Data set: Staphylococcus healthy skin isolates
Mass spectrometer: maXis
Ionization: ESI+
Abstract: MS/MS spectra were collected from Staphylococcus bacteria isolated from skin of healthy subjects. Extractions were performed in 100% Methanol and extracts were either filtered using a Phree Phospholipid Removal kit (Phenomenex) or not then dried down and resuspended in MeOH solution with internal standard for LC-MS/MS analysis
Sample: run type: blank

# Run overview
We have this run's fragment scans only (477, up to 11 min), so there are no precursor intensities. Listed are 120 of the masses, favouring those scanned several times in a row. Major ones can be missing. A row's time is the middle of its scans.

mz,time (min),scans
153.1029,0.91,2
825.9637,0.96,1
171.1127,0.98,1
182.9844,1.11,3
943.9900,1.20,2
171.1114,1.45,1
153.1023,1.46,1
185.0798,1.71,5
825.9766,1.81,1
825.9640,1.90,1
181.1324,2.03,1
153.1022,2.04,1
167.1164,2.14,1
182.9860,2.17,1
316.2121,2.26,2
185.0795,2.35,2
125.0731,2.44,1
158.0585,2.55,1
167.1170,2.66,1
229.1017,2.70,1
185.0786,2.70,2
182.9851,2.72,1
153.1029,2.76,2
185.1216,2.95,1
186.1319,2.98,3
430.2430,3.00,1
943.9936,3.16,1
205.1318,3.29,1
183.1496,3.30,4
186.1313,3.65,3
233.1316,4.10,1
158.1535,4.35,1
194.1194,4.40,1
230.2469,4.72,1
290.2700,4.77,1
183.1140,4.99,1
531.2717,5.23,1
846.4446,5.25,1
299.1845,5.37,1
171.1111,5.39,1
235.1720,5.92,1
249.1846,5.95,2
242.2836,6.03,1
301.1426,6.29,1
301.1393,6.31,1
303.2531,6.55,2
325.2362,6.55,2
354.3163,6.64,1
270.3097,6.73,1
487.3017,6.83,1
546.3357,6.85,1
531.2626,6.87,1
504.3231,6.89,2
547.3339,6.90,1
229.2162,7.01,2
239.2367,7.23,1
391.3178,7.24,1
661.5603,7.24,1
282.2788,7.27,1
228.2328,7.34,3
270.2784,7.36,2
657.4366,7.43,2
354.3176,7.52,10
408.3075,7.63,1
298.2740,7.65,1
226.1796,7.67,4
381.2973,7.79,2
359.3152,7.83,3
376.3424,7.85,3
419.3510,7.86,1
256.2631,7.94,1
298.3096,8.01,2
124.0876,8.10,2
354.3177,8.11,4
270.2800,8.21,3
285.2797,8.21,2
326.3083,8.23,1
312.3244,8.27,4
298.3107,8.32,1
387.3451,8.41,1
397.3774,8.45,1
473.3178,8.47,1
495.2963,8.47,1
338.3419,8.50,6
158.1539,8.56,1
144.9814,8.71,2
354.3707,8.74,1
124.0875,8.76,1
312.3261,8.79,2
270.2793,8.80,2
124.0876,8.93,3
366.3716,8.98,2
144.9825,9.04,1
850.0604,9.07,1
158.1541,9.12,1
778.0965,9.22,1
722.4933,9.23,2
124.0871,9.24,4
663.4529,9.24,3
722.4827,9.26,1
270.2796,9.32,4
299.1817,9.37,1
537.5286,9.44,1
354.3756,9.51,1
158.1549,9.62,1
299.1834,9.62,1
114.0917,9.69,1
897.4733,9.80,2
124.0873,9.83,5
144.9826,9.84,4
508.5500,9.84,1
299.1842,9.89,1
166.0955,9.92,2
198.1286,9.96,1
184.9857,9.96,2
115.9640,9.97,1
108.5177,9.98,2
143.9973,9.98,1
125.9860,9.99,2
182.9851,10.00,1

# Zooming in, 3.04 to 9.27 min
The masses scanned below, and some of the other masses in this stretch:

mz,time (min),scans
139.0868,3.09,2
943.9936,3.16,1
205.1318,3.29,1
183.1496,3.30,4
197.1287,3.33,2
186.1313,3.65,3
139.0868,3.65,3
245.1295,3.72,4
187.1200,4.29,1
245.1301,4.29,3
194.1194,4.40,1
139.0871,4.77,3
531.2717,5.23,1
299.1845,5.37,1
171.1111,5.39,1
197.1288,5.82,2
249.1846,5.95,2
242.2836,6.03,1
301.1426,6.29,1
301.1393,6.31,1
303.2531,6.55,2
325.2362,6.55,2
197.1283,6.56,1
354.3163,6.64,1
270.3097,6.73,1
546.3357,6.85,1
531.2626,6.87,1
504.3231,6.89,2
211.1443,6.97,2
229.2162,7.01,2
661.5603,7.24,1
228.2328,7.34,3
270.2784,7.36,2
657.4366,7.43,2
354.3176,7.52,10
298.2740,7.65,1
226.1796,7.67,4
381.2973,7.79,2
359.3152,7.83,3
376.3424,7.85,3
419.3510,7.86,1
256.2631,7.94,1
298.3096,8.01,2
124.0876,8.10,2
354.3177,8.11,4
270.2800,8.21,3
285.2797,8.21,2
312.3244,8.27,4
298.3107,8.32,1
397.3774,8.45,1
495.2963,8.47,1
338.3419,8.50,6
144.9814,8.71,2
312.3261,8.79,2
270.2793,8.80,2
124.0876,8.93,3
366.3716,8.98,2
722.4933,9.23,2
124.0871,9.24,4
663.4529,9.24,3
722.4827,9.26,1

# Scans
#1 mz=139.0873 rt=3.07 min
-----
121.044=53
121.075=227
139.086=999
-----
Ion C7H11N2O+, likely [M+H]+ of C7H10N2O; structure open. This scan alone may not settle the call. Confidence 0.85.
Annotated peaks: m/z 121.075 C7H9N2+ (H2O lost) | m/z 139.086 precursor

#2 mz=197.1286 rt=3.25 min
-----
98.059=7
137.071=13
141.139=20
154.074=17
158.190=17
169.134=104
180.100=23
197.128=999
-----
Ion C10H17N2O2+, likely [M+H]+ of C10H16N2O2; structure open. Confidence 0.76.
Possible structures for C10H16N2O2 [M+H]+ (probability): CCCC1NC(=O)C2CCCN2C1=O, p=0.10 | 1-cyclopropyl-3-propan-2-ylpiperazine-2,5-dione, CC(C)C1NC(=O)CN(C2CC2)C1=O, p=0.03 | 3-ethyl-1-(2-methylcyclopropyl)piperazine-2,5-dione, CCC1NC(=O)CN(C2CC2C)C1=O, p=0.03 | not listed, p=0.84
Annotated peaks: m/z 98.059 C5H8NO+ (C5H9NO lost) | m/z 137.071 C7H9N2O+ (C3H8O lost) | m/z 141.139 C8H17N2+ (C2O2 lost) | m/z 169.134 C9H17N2O+ (CO lost) | m/z 180.100 C10H14NO2+ (NH3 lost) | m/z 197.128 precursor

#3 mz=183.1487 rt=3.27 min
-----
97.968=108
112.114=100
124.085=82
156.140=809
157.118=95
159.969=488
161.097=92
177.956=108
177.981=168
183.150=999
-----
Ion formula C10H19N2O+; adduct and structure open. This scan alone may not settle the call.

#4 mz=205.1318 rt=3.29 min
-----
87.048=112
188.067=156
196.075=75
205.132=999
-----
Ion formula C10H18N2NaO+; adduct and structure open. Another ion of the same compound would help confirm this.

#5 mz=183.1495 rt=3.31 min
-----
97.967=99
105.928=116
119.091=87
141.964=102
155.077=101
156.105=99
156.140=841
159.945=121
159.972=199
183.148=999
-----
Ion formula C10H19N2O+; adduct and structure open. This scan alone may not settle the call.

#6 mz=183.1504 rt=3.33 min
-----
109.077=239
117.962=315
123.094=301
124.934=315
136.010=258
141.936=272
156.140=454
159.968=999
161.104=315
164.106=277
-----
Ion formula C10H19N2O+; adduct and structure open. This scan alone may not settle the call. Much of the strong signal is not assigned to this ion.

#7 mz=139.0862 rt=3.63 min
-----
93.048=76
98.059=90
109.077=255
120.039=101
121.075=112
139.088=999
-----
Ion formula C7H11N2O+; adduct and structure open. Confidence 0.96.
Annotated peaks: m/z 98.059 C5H8NO+ (C2H3N lost) | m/z 109.077 C6H9N2+ (CH2O lost) | m/z 121.075 C7H9N2+ (H2O lost) | m/z 139.088 precursor

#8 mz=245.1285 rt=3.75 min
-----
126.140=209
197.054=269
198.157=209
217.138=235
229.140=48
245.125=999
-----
Best ion formula, uncertain: C14H17N2O2+.

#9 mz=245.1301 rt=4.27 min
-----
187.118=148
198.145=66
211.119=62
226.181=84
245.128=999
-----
Best ion formula, uncertain: C14H17N2O2+. This scan alone may not settle the call.

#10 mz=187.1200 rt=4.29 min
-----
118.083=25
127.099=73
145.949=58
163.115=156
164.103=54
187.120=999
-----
Ion formula C10H16N2Na+; adduct and structure open. Another ion of the same compound would help confirm this.

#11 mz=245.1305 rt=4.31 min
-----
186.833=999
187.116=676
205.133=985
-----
Best ion formula, uncertain: C14H17N2O2+. This scan alone may not settle the call.

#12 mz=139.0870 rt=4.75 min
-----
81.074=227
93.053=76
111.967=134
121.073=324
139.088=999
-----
Best ion formula, uncertain: C7H11N2O+. This scan alone may not settle the call.

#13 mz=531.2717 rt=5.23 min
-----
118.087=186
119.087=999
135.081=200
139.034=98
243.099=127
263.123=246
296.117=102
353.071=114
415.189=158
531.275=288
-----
By mass alone: 118.087 C5H12NO2+.

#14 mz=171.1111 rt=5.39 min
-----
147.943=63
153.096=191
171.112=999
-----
Best ion formula, uncertain: C8H15N2O2+. This scan alone may not settle the call.

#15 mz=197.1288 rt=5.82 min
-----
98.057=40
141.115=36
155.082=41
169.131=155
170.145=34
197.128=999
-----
Best ion formula, uncertain: C10H17N2O2+. This scan alone may not settle the call.

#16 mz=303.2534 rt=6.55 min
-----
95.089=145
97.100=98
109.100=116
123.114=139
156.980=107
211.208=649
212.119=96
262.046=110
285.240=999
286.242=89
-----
Ion formula C17H35O4+; adduct and structure open. This scan alone may not settle the call. Much of the strong signal is not assigned to this ion.

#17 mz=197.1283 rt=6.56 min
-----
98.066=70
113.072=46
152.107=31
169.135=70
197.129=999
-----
Best ion formula, uncertain: C10H17N2O2+. Confidence 0.66.
Possible structures for C10H16N2O2 [M+H]+ (probability): 6-(2-methylpropyl)-4,7-diazaspiro[2.5]octane-5,8-dione, CC(C)CC1NC(=O)C2(CC2)NC1=O, p=0.12 | 10-methyl-1,8-diazabicyclo[5.3.1]undecane-6,9-dione, CC1C(=O)NC2CN1CCCCC2=O, p=0.05 | CC(C)CC1C(=O)NC2CCC(=O)N21, p=0.03 | not listed, p=0.80
Annotated peaks: m/z 113.072 C5H9N2O+ (C5H8O lost) | m/z 152.107 C9H14NO+ (CH3NO lost) | m/z 169.135 C9H17N2O+ (CO lost) | m/z 197.129 precursor

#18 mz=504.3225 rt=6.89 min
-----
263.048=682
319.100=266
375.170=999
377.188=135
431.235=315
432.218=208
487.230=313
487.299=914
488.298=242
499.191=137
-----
Best ion formula, uncertain: C29H47NO4P+. Confidence 0.57.
Possible structures for C29H43O4P [M+NH4]+ (probability): CC(C)(C)c1cc2c(c(C(C)(C)C)c1)OP(=O)(O)Oc1c(cc(C(C)(C)C)cc1C(C)(C)C)C2, p=0.47 | not listed, p=0.53
Annotated peaks: m/z 375.170 C21H28O4P+ | m/z 377.188 C21H30O4P+ | m/z 431.235 C25H36O4P+ (C4H11N lost) | m/z 487.299 C29H44O4P+ (NH3 lost)

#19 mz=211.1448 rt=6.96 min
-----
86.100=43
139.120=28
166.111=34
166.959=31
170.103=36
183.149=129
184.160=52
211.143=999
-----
Best ion formula, uncertain: C11H19N2O2+.

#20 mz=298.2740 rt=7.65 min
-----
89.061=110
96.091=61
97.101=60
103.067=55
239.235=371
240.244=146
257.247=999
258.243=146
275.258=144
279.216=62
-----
Ion formula C18H36NO2+; adduct and structure open. Confidence 0.95.
Annotated peaks: m/z 97.101 C7H13+ | m/z 239.235 C16H31O+ (C2H5NO lost) | m/z 257.247 C16H33O2+ (C2H3N lost) | m/z 258.243 C15H32NO2+ (C3H4 lost)

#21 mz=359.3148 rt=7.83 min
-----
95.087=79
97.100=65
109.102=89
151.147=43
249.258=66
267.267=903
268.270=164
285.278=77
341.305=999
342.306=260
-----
Ion formula C21H43O4+; adduct and structure open. Confidence 1.00.
Annotated peaks: m/z 95.087 C7H11+ | m/z 97.100 C7H13+ | m/z 109.102 C8H13+ | m/z 151.147 C11H19+ | m/z 249.258 C18H33+ | m/z 267.267 C18H35O+ (C3H8O3 lost) | m/z 285.278 C18H37O2+ (C3H6O2 lost) | m/z 341.305 C21H41O3+ (H2O lost)

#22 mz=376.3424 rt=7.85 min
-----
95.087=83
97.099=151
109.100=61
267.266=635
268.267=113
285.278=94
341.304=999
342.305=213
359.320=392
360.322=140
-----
Likely the lipid MG 18:0 (C21H42O4, [M+NH4]+). Confidence 0.73.
Annotated peaks: m/z 95.087 C7H11+ | m/z 97.099 C7H13+ | m/z 109.100 C8H13+ | m/z 267.266 C18H35O+ | m/z 285.278 C18H37O2+ (C3H9NO2 lost) | m/z 341.304 C21H41O3+ (H2O + NH3 lost)

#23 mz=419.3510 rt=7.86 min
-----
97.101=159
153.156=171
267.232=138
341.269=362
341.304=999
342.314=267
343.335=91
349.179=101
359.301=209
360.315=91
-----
Precursor loses C6H6 to 341.304. By mass alone: 97.101 C7H13+.

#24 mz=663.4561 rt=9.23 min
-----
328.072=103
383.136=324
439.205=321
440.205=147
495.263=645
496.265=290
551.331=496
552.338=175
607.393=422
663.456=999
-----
Formula C42H63O4P, ion [M+H]+. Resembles Tris(2,4-di-tert-butylphenyl)phosphate (CC(C)(C)c1ccc(OP(=O)(Oc2ccc(C(C)(C)C)cc2C(C)(C)C)Oc2ccc(C(C)(C)C)cc2C(C)(C)C)c(C(C)(C)C)c1) but not peak for peak; possibly an isomer.
Annotated peaks: m/z 383.136 C22H24O4P+ | m/z 439.205 C26H32O4P+ | m/z 495.263 C30H40O4P+ | m/z 551.331 C34H48O4P+ | m/z 607.393 C38H56O4P+ (C4H8 lost) | m/z 663.456 precursor

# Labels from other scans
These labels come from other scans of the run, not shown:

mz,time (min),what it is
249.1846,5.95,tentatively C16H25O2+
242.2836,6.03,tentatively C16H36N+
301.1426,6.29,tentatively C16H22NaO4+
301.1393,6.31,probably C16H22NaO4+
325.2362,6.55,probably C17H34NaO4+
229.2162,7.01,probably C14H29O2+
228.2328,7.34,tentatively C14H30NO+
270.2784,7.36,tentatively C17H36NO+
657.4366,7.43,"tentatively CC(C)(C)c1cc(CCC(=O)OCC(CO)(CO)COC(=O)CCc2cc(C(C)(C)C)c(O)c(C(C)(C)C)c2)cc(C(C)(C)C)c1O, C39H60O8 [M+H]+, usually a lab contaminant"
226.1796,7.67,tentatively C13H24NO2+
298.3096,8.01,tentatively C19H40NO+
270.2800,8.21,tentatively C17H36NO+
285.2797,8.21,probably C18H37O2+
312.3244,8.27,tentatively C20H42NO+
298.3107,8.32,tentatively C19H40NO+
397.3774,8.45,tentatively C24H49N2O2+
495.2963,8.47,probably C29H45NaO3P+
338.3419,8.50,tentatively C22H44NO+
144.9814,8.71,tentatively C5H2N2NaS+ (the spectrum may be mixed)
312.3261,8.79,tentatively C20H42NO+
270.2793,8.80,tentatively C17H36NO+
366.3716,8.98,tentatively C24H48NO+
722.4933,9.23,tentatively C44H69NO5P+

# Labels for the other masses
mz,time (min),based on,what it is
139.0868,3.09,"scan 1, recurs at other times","probably C7H10N2O [M+H]+ (perhaps background, or a peak's tail)"
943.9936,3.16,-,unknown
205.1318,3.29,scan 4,probably C10H18N2NaO+
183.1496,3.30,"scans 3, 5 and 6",probably C10H19N2O+
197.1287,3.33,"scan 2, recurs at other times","probably C10H16N2O2 [M+H]+ (perhaps background, or a peak's tail)"
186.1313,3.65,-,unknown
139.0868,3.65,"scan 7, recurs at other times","C7H11N2O+ (perhaps background, or a peak's tail)"
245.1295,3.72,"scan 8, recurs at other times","tentatively C14H17N2O2+ (perhaps background, or a peak's tail)"
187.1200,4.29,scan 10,probably C10H16N2Na+
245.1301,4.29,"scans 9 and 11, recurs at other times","tentatively C14H17N2O2+ (perhaps background, or a peak's tail)"
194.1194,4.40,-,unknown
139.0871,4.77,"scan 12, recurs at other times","tentatively C7H11N2O+ (perhaps background, or a peak's tail)"
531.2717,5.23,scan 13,unknown
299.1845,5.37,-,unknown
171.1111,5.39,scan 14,tentatively C8H15N2O2+
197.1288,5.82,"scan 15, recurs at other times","tentatively C10H17N2O2+ (perhaps background, or a peak's tail)"
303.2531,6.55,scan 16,probably C17H35O4+ (the spectrum may be mixed)
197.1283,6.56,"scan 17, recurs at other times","tentatively C10H17N2O2+ (perhaps background, or a peak's tail)"
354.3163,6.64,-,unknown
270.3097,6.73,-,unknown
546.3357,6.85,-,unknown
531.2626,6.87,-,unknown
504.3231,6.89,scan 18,tentatively C29H47NO4P+
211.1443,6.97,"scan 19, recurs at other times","tentatively C11H19N2O2+ (perhaps background, or a peak's tail)"
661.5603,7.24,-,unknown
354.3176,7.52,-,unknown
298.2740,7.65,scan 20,C18H36NO2+
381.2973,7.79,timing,probably [M+Na]+ of the molecule that gives 376.3424 (likely MG 18:0)
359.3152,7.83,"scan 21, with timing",probably [M+H]+ of the molecule that gives 376.3424 (likely MG 18:0)
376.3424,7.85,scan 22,"likely MG 18:0, C21H42O4 [M+NH4]+"
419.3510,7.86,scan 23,unknown
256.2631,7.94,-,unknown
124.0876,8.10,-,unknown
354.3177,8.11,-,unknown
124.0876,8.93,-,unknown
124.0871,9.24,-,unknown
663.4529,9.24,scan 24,"tentatively Tris(2,4-di-tert-butylphenyl)phosphate or an isomer, C42H63O4P [M+H]+, usually a lab contaminant"
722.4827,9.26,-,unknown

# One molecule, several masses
- At 7.85 min, 3 masses probably come from one molecule, likely MG 18:0 (C21H42O4): 376.3424 [M+NH4]+, 359.3152 [M+H]+ and 381.2973 [M+Na]+.